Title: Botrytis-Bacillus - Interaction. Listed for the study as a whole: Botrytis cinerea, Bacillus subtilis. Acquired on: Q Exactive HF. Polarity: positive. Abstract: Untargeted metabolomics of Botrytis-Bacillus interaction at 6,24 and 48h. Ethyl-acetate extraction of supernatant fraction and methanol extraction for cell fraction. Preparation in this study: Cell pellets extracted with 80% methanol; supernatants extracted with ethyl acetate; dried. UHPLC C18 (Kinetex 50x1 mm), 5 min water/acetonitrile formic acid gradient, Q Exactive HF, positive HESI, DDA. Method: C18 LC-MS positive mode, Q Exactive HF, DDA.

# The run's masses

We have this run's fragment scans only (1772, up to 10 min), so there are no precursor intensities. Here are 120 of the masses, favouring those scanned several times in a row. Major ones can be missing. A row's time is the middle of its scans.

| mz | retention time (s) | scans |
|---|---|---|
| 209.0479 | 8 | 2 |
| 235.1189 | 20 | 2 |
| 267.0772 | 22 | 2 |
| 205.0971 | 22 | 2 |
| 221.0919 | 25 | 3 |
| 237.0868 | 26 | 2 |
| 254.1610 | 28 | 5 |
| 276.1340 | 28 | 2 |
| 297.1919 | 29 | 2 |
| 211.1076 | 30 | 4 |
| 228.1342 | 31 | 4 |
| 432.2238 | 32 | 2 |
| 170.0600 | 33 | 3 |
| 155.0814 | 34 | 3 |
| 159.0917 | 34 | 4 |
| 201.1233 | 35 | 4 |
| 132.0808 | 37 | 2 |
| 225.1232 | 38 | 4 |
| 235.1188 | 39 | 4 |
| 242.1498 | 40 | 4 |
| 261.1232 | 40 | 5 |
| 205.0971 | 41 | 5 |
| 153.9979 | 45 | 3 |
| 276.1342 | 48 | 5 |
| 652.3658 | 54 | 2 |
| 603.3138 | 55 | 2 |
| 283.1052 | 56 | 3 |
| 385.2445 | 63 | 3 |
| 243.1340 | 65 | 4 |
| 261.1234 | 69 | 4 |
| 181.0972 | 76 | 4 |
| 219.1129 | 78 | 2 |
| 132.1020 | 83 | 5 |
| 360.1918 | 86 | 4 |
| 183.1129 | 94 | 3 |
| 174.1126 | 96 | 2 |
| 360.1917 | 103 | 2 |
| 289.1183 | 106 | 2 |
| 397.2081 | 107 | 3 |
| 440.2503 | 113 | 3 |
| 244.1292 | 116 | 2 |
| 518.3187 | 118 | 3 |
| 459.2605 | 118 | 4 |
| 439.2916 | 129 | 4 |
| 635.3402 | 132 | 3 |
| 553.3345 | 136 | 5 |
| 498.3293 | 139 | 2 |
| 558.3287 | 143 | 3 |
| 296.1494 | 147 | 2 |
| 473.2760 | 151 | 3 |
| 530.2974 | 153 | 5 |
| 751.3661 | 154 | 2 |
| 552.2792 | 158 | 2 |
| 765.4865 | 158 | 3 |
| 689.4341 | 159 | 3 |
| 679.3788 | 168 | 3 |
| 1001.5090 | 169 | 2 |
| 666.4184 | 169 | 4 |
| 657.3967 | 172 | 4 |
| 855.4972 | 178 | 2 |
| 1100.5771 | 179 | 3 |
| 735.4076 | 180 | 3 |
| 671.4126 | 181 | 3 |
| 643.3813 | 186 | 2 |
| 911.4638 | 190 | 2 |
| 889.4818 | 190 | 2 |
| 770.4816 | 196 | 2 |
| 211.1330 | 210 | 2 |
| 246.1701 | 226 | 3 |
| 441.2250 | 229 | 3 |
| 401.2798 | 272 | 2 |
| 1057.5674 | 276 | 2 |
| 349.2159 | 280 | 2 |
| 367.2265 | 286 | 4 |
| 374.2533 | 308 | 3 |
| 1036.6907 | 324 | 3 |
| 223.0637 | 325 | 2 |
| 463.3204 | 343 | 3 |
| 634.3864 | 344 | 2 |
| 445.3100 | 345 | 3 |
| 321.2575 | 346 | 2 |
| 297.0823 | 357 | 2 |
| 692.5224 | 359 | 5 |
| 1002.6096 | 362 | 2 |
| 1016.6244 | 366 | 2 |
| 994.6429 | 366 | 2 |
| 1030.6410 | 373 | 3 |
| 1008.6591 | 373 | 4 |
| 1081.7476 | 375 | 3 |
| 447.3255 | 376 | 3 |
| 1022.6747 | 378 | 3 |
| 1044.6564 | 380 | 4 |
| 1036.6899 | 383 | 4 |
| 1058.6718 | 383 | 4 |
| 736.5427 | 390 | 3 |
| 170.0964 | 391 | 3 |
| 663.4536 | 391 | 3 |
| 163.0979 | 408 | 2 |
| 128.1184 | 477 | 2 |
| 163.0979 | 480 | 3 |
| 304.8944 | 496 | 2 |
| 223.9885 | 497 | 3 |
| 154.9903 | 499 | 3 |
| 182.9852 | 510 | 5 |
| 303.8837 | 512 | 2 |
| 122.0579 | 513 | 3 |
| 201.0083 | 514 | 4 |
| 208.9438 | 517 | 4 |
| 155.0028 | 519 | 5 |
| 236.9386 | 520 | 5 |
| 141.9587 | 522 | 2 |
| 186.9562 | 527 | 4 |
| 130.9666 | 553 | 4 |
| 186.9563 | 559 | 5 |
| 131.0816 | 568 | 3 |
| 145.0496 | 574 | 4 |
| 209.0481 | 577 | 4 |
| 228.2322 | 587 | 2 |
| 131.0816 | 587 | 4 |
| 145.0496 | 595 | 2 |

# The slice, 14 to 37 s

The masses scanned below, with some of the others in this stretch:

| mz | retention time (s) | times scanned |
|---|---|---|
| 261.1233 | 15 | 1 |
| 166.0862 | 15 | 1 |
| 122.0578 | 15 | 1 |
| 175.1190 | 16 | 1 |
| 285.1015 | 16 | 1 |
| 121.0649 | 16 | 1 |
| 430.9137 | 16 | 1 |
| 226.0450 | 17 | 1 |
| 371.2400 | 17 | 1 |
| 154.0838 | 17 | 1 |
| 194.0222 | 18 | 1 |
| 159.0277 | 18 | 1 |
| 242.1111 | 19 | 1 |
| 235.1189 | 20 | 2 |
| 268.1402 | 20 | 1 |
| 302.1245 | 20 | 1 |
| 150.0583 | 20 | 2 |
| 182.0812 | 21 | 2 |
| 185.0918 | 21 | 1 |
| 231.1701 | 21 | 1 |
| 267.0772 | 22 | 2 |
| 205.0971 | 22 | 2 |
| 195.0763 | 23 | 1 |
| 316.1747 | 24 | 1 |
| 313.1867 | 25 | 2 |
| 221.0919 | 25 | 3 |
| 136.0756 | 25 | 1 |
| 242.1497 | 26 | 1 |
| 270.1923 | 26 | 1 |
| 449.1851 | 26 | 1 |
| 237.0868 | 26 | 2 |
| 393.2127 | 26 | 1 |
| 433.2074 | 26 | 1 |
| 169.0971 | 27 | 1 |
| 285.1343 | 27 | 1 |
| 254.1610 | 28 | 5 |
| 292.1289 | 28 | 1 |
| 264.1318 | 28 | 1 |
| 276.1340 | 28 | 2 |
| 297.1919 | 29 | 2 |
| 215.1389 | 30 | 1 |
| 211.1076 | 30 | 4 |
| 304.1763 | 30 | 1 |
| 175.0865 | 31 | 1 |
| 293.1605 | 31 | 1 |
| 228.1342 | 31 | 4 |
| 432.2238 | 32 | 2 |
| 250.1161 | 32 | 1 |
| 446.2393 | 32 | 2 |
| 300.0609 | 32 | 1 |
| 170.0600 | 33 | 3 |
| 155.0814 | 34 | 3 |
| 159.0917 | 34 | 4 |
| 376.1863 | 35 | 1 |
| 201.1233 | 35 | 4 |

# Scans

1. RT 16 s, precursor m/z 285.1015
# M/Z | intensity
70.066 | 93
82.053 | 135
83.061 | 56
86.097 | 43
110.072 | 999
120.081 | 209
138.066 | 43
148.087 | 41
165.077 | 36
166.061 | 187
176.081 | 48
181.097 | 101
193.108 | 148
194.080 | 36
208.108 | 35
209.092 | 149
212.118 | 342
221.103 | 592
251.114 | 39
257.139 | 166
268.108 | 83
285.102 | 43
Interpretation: Likely formula C11H16N4O3S ([M+H]+, ion C11H17N4O3S+).
Chance of each structure for C11H18N4O4S [M+H-H2O]+: CS(=O)CCC(NC(=O)C(N)Cc1cnc[nH]1)C(=O)O 0.14 | CS(=O)CCC(N)C(=O)NC(Cc1cnc[nH]1)C(=O)O (in silico) 0.04 | other 0.82
Peak formulas, by exact mass: 285.102: C11H17N4O3S+ (precursor) | 221.103: C10H13N4O2+ | 209.092: C10H13N2O3+ | 193.108: C9H13N4O+ | 181.097: C9H13N2O2+ | 176.081: C9H10N3O+ | 166.061: C7H8N3O2+ | 148.087: C8H10N3+ | 138.066: C6H8N3O+ | 120.081: C8H10N+ | 110.072: C5H8N3+ | 86.097: C5H12N+ | 83.061: C4H7N2+ | 70.066: C4H8N+

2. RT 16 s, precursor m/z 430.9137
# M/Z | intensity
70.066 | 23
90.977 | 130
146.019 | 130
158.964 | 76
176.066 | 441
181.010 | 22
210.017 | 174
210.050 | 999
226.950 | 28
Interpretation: Likely salt cluster ion. This scan alone may not settle the call.

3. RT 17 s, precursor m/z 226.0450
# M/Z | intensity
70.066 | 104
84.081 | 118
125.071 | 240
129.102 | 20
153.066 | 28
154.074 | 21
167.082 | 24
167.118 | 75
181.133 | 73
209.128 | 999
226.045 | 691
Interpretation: No formula scored well. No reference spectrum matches.

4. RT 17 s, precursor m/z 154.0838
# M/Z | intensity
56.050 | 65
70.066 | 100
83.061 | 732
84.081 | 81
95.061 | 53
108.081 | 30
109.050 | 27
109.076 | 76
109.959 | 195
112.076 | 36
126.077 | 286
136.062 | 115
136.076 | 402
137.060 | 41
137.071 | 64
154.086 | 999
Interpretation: Ion formula C6H13NNaO2+; adduct and structure open. Another ion of the same compound would help confirm this.

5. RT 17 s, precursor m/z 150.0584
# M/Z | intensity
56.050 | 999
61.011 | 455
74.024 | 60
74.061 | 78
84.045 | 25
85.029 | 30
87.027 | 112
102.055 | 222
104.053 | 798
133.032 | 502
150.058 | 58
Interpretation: Methionine, C5H11NO2S, [M+H]+, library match (level 2). SMILES CSCCC(N)C(=O)O. Class: Carboxylic acids and derivatives.
Peak formulas, by exact mass: 150.058: C5H12NO2S+ (precursor) | 133.032: C5H9O2S+ | 104.053: C4H10NS+ | 102.055: C4H8NO2+ | 87.027: C4H7S+ | 85.029: C4H5O2+ | 84.045: C4H6NO+ | 74.061: C3H8NO+ | 74.024: C2H4NO2+ | 61.011: C2H5S+ | 56.050: C3H6N+

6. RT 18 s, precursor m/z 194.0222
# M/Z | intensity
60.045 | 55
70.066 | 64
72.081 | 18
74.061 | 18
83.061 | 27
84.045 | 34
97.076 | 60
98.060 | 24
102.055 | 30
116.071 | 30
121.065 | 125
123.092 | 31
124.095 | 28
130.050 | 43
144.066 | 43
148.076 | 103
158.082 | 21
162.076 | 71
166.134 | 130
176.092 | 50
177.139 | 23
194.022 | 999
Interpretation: Elutes with scan 5, and the two masses fit one molecule, C5H11NO2S, as [M+H]+ there and [M+2Na-H]+ here. Without that clue: Fragments with one fitting formula: 130.050 C5H8NO3+, 102.055 C4H8NO2+, 98.060 C5H8NO+, 84.045 C4H6NO+. Often a marker: 84.045 (glutamate or glutamine fragment); isomers are possible. No formula scored well. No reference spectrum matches.

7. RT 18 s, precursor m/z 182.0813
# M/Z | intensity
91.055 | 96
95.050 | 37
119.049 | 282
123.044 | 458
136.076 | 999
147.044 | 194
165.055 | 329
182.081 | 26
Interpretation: [M+H]+ of Tyrosine (C9H11NO3); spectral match. NC(Cc1ccc(O)cc1)C(=O)O. Compound class: Carboxylic acids and derivatives.
Peak formulas, by exact mass: 182.081: C9H12NO3+ (precursor) | 165.055: C9H9O3+ | 147.044: C9H7O2+ | 136.076: C8H10NO+ | 123.044: C7H7O2+ | 119.049: C8H7O+ | 95.050: C6H7O+ | 91.055: C7H7+

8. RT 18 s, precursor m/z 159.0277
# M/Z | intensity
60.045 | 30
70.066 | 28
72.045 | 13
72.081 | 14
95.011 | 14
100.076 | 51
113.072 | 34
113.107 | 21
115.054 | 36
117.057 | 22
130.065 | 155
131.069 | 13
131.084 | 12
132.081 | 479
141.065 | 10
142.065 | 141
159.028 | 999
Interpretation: Ion formula C5H4N4NaO+; adduct and structure open. Another ion of the same compound would help confirm this.

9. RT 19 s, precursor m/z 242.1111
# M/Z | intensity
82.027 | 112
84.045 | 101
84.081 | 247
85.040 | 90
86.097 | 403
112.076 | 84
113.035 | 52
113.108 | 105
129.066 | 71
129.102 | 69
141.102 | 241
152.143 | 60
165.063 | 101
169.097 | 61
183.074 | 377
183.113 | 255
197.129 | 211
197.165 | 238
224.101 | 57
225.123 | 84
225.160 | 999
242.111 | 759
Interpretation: Fragments with one fitting formula: 141.102 C7H13N2O+, 129.102 C6H13N2O+, 129.066 C5H9N2O2+, 113.108 C6H13N2+, 112.076 C6H10NO+, 86.097 C5H12N+, 85.040 C3H5N2O+, 84.081 C5H10N+, 84.045 C4H6NO+. Often a marker: 86.097 (leucine or isoleucine immonium), 84.081 (lysine or pipecolate immonium); isomers are possible. No formula scored well. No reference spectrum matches.

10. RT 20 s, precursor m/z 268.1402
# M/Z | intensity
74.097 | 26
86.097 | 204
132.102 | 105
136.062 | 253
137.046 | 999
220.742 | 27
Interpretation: Likely formula C11H17N5O3 ([M+H]+, ion C11H18N5O3+). Class: Carboxylic acids and derivatives.
Peak formulas, by exact mass: 137.046: C5H5N4O+ | 136.062: C5H6N5+ | 132.102: C6H14NO2+ | 86.097: C5H12N+

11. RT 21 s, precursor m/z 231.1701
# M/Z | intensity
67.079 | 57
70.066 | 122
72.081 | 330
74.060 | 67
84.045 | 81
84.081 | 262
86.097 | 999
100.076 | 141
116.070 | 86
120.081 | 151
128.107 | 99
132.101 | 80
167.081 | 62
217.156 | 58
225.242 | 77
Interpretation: [M+H]+ of C11H22N2O3; a weak lead is H-Ile-Val-OH, CCC(C)C(N)C(=O)NC(C(=O)O)C(C)C or something close to it.
Chance of each structure for C11H22N2O3 [M+H]+: H-Ile-Val-OH, CCC(C)C(N)C(=O)NC(C(=O)O)C(C)C 0.11 | Leucylvaline, CC(C)CC(N)C(=O)NC(C(=O)O)C(C)C 0.09 | other 0.80
Peak formulas, by exact mass: 217.156: C10H21N2O3+ | 128.107: C7H14NO+ | 120.081: C8H10N+ | 116.070: C5H10NO2+ | 100.076: C5H10NO+ | 86.097: C5H12N+ | 84.081: C5H10N+ | 84.045: C4H6NO+ | 74.060: C3H8NO+ | 72.081: C4H10N+ | 70.066: C4H8N+

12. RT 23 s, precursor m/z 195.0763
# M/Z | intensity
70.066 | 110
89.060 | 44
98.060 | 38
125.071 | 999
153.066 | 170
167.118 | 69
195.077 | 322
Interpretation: [M+H-H2O]+ of C9H12N2O4; a weak lead is O=C(O)CC1NC(=O)C2CCCN2C1=O or something close to it.
Peak formulas, by exact mass: 195.077: C9H11N2O3+ (precursor) | 153.066: C7H9N2O2+ | 125.071: C6H9N2O+ | 70.066: C4H8N+

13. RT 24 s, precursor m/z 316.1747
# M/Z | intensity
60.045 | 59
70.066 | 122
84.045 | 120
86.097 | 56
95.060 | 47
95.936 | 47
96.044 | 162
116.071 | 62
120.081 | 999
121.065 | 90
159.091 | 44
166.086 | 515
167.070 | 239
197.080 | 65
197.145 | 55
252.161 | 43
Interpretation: Fragments with one fitting formula: 121.065 C8H9O+, 120.081 C8H10N+, 116.071 C5H10NO2+, 96.044 C5H6NO+, 86.097 C5H12N+, 84.045 C4H6NO+, 70.066 C4H8N+, 60.045 C2H6NO+. Often a marker: 120.081 (phenylalanine immonium); isomers are possible. No formula scored well. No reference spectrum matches.

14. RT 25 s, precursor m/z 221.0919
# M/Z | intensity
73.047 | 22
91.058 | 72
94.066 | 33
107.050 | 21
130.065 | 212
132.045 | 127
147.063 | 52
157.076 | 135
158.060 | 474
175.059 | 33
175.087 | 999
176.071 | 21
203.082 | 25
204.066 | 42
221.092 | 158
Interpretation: [M+H]+ of C11H12N2O3; best candidate, uncertain: Oxindolylalanine, NC(CC1C(=O)Nc2ccccc21)C(=O)O. Class: Indoles and derivatives.
Chance of each structure for C11H12N2O3 [M+H]+: Oxindolylalanine, NC(CC1C(=O)Nc2ccccc21)C(=O)O 0.64 | O=C(O)C1CC2c3ccccc3NOC2N1 0.04 | 2-(3-amino-2-oxo-3,4-dihydro-1H-quinolin-4-yl)acetic acid, NC1C(=O)Nc2ccccc2C1CC(=O)O 0.04 | O=C(O)C1CC2(O)c3ccccc3NC2N1 0.03 | other 0.25
Peak formulas, by exact mass: 221.092: C11H13N2O3+ (precursor) | 204.066: C11H10NO3+ | 175.087: C10H11N2O+ | 158.060: C10H8NO+ | 157.076: C10H9N2+ | 132.045: C8H6NO+ | 130.065: C9H8N+

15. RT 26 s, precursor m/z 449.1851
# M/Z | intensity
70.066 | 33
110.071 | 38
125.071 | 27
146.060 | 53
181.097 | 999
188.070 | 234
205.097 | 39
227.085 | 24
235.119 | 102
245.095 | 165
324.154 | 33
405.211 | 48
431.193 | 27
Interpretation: Tentative formulas, best first: C21H29N4O5S+ 0.53. The first would be C21H28N4O5S as [M+H]+. Assuming C21H29N4O5S+: assigned product ions: 245.095 C10H17N2O3S+, 235.119 C11H15N4O2+, 188.070 C11H10NO2+, 181.097 C9H13N2O2+, 146.060 C9H8NO+. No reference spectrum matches.

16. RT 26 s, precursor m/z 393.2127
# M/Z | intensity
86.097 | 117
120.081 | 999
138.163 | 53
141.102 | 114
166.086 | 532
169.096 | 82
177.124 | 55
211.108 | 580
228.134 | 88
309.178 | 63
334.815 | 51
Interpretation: [M+H]+ of C19H28N4O5; a weak lead is Asn-Leu-Phe, CC(C)CC(NC(=O)C(N)CC(N)=O)C(=O)NC(Cc1ccccc1)C(=O)O or something close to it.
Chance of each structure for C19H28N4O5 [M+H]+: Asn-Leu-Phe, CC(C)CC(NC(=O)C(N)CC(N)=O)C(=O)NC(Cc1ccccc1)C(=O)O 0.10 | other 0.90
Peak formulas, by exact mass: 228.134: C10H18N3O3+ | 211.108: C10H15N2O3+ | 177.124: C7H17N2O3+ | 169.096: C8H13N2O2+ | 166.086: C9H12NO2+ | 141.102: C7H13N2O+ | 120.081: C8H10N+ | 86.097: C5H12N+

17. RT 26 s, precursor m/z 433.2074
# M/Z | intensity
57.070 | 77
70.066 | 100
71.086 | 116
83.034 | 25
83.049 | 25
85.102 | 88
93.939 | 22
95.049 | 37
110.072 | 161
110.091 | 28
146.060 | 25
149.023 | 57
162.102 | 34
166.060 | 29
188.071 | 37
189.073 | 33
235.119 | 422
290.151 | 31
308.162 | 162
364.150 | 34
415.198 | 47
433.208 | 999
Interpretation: Losses from the precursor: H2O to 415.198. Fragments with one fitting formula: 110.072 C5H8N3+, 95.049 C6H7O+, 85.102 C6H13+, 83.049 C5H7O+, 71.086 C5H11+, 70.066 C4H8N+, 57.070 C4H9+. Often a marker: 110.072 (histidine immonium), 70.066 (proline immonium); isomers are possible. Tentative formulas, best first: C21H29N4O6+ 0.10. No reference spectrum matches.

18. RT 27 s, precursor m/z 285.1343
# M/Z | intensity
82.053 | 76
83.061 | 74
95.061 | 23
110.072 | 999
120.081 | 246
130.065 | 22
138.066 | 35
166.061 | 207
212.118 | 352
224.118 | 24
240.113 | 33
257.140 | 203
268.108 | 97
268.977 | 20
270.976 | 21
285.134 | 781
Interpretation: [M+H]+ of C15H16N4O2; probably CYCLO(-HIS-PHE), O=C1NC(Cc2cnc[nH]2)C(=O)NC1Cc1ccccc1 or a near isomer. Class: Carboxylic acids and derivatives.
Peak formulas, by exact mass: 285.134: C15H17N4O2+ (precursor) | 268.108: C15H14N3O2+ | 257.140: C14H17N4O+ | 212.118: C13H14N3+ | 166.061: C7H8N3O2+ | 120.081: C8H10N+ | 110.072: C5H8N3+ | 83.061: C4H7N2+

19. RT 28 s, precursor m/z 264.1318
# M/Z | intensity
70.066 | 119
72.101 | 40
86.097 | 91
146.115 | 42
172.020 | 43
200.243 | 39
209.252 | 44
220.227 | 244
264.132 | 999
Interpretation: Ion formula C11H19N3NaO3+; adduct and structure open. Another ion of the same compound would help confirm this.

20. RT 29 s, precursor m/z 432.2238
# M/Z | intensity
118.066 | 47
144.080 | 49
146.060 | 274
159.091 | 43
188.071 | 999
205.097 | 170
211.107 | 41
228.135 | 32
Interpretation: [M+H]+ of C21H29N5O5; a weak lead is CC(C)CC(NC(=O)C(N)CC(N)=O)C(=O)NC(Cc1c[nH]c2ccccc12)C(=O)O or something close to it. Class: Polypeptides.
Chance of each structure for C21H29N5O5 [M+H]+: CC(C)CC(NC(=O)C(N)CC(N)=O)C(=O)NC(Cc1c[nH]c2ccccc12)C(=O)O 0.23 | CCC(C)C(NC(=O)C(N)CC(N)=O)C(=O)NC(Cc1c[nH]c2ccccc12)C(=O)O 0.07 | other 0.70
Peak formulas, by exact mass: 205.097: C11H13N2O2+ | 188.071: C11H10NO2+ | 146.060: C9H8NO+ | 144.080: C10H10N+ | 118.066: C8H8N+

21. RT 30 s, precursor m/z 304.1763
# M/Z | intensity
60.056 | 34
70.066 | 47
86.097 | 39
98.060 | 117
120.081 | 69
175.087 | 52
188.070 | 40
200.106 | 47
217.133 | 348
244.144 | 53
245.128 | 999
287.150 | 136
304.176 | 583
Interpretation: [M+H]+ of C15H21N5O2; probably N=C(N)NCCCC1NC(=O)C(Cc2ccccc2)NC1=O or a near isomer. Class: Carboxylic acids and derivatives.
Peak formulas, by exact mass: 304.176: C15H22N5O2+ (precursor) | 287.150: C15H19N4O2+ | 245.128: C14H17N2O2+ | 244.144: C14H18N3O+ | 217.133: C13H17N2O+ | 175.087: C10H11N2O+ | 120.081: C8H10N+ | 98.060: C5H8NO+ | 70.066: C4H8N+

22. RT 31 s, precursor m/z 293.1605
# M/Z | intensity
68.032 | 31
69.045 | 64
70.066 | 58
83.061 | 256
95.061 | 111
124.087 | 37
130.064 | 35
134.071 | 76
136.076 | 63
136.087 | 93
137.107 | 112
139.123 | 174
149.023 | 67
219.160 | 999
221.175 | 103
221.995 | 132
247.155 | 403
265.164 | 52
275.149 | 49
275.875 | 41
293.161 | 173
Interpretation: Ion formula probably C14H21N4O3+.
Peak formulas, by exact mass: 293.161: C14H21N4O3+ (precursor) | 247.155: C13H19N4O+ | 219.160: C12H19N4+ | 149.023: C8H5O3+ | 139.123: C8H15N2+ | 137.107: C8H13N2+ | 136.087: C7H10N3+ | 136.076: C8H10NO+ | 134.071: C7H8N3+ | 95.061: C5H7N2+ | 83.061: C4H7N2+ | 70.066: C4H8N+ | 69.045: C3H5N2+

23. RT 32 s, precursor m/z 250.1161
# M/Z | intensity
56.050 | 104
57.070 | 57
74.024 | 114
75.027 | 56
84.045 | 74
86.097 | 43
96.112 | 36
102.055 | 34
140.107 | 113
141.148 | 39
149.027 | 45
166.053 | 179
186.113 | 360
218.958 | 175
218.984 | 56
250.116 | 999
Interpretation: Likely formula C10H17N3O3 ([M+Na]+, ion C10H17N3NaO3+). Class: Carboxylic acids and derivatives. Another ion of the same compound would help confirm this.
Peak formulas, by exact mass: 250.116: C10H17N3NaO3+ (precursor) | 186.113: C9H16NO3+ | 140.107: C8H14NO+ | 102.055: C4H8NO2+ | 86.097: C5H12N+ | 84.045: C4H6NO+ | 74.024: C2H4NO2+ | 57.070: C4H9+ | 56.050: C3H6N+

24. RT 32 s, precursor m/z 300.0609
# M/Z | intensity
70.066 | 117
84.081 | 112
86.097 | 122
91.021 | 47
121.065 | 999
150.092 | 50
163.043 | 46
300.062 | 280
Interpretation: Fragments with one fitting formula: 121.065 C8H9O+, 86.097 C5H12N+, 84.081 C5H10N+, 70.066 C4H8N+. Tentative formulas, best first: C12H12F2N3O2S+ 0.18. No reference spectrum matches.

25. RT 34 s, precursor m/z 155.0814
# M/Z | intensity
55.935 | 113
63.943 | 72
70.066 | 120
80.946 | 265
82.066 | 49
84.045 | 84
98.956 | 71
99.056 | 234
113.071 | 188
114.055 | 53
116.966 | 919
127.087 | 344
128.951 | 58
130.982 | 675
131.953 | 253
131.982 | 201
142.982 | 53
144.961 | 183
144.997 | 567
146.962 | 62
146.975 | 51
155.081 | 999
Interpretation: Ion formula probably C7H11N2O2+. Much of the strong signal is not assigned to this ion.

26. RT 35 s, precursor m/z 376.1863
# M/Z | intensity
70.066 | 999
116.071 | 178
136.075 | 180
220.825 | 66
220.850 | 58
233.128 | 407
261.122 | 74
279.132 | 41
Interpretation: [M+H]+ of C19H25N3O5; a weak lead is Pro-Tyr-Pro, O=C(NC(Cc1ccc(O)cc1)C(=O)N1CCCC1C(=O)O)C1CCCN1 or something close to it.
Peak formulas, by exact mass: 233.128: C13H17N2O2+ | 136.075: C8H10NO+ | 116.071: C5H10NO2+ | 70.066: C4H8N+

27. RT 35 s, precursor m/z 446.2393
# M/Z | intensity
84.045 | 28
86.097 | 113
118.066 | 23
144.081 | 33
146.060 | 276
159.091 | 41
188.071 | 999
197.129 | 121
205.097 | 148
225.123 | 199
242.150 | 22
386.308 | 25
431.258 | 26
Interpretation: Likely formula C22H31N5O5 ([M+H]+, ion C22H32N5O5+).
Chance of each structure for C22H31N5O5 [M+H]+: CC(C)CC(NC(=O)C(N)CCC(N)=O)C(=O)NC(Cc1c[nH]c2ccccc12)C(=O)O 0.25 | CCC(C)C(NC(=O)C(N)CCC(N)=O)C(=O)NC(Cc1c[nH]c2ccccc12)C(=O)O 0.06 | CC(C)CC(N)C(=O)NC(CCC(N)=O)C(=O)NC(Cc1c[nH]c2ccccc12)C(=O)O 0.05 | other 0.64
Peak formulas, by exact mass: 205.097: C11H13N2O2+ | 197.129: C10H17N2O2+ | 188.071: C11H10NO2+ | 159.091: C10H11N2+ | 146.060: C9H8NO+ | 86.097: C5H12N+

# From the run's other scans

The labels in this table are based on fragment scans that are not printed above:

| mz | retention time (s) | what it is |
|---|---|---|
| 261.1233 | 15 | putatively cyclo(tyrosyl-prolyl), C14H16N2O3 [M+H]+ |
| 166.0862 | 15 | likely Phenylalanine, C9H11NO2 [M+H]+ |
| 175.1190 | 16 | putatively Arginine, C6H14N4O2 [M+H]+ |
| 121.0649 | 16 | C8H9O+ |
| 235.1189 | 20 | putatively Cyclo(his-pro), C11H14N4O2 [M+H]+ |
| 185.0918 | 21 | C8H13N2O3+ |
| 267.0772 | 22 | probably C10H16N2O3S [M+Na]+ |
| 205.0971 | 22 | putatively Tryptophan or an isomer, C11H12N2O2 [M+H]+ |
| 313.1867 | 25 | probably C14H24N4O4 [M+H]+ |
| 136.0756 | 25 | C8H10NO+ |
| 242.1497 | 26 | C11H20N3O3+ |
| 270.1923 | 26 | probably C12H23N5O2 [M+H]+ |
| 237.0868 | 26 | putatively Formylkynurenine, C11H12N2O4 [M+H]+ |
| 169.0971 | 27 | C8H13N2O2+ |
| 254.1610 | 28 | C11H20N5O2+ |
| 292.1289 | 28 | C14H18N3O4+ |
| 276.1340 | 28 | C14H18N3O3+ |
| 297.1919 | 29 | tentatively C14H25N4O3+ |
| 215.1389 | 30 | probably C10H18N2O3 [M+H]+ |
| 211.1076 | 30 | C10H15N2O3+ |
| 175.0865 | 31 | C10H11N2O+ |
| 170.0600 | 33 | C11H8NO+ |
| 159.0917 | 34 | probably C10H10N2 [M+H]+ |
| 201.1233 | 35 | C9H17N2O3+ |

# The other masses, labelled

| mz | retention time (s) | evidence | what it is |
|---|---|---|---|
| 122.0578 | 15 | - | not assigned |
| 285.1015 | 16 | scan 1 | probably C11H16N4O3S [M+H]+ |
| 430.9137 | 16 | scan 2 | probably a salt cluster ion |
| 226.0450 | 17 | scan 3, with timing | probably [M+2Na-H]+ of the molecule that gives 182.0812 (putatively Tyrosine) |
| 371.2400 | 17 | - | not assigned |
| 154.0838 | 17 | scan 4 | probably C6H13NNaO2+ |
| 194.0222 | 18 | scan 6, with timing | probably [M+2Na-H]+ of the molecule that gives 150.0583 (putatively Methionine) |
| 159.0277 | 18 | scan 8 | probably C5H4N4NaO+ |
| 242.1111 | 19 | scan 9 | not assigned |
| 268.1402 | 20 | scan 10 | probably C11H17N5O3 [M+H]+ |
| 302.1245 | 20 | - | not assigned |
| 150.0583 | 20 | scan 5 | putatively Methionine, C5H11NO2S [M+H]+ |
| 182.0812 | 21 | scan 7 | putatively Tyrosine, C9H11NO3 [M+H]+ |
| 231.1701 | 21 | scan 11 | tentatively H-Ile-Val-OH or an isomer, C11H22N2O3 [M+H]+ |
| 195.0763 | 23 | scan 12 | tentatively O=C(O)CC1NC(=O)C2CCCN2C1=O or an isomer, C9H12N2O4 [M+H-H2O]+ |
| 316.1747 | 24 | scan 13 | not assigned |
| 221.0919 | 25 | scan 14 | tentatively Oxindolylalanine, C11H12N2O3 [M+H]+ |
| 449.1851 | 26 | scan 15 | not assigned |
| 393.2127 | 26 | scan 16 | tentatively Asn-Leu-Phe or an isomer, C19H28N4O5 [M+H]+ |
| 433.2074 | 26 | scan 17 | not assigned |
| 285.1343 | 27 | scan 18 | likely CYCLO(-HIS-PHE) or an isomer, C15H16N4O2 [M+H]+ |
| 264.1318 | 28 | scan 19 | probably C11H19N3NaO3+ |
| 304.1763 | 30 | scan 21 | likely N=C(N)NCCCC1NC(=O)C(Cc2ccccc2)NC1=O or an isomer, C15H21N5O2 [M+H]+ |
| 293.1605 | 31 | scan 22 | tentatively C14H21N4O3+ |
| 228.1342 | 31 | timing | probably [M+H]+ of the molecule that gives 250.1161 (C10H17N3O3) |
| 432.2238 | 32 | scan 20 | tentatively CC(C)CC(NC(=O)C(N)CC(N)=O)C(=O)NC(Cc1c[nH]c2ccccc12)C(=O)O or an isomer, C21H29N5O5 [M+H]+ |
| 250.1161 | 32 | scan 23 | probably C10H17N3O3 [M+Na]+ |
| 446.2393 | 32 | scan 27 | probably C22H31N5O5 [M+H]+ |
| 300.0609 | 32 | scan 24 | not assigned |
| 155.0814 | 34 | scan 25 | tentatively C7H11N2O2+ (the spectrum may be mixed) |
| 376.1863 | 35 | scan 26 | tentatively Pro-Tyr-Pro or an isomer, C19H25N3O5 [M+H]+ |

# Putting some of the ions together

- At 20 s, 2 masses probably come from one molecule, putatively Methionine (C5H11NO2S): 150.0583 [M+H]+ and 194.0222 [M+2Na-H]+.
- At 21 s, 2 masses probably come from one molecule, putatively Tyrosine (C9H11NO3): 182.0812 [M+H]+ and 226.0450 [M+2Na-H]+.
- At 32 s, 2 masses probably come from one molecule, C10H17N3O3: 250.1161 [M+Na]+ and 228.1342 [M+H]+.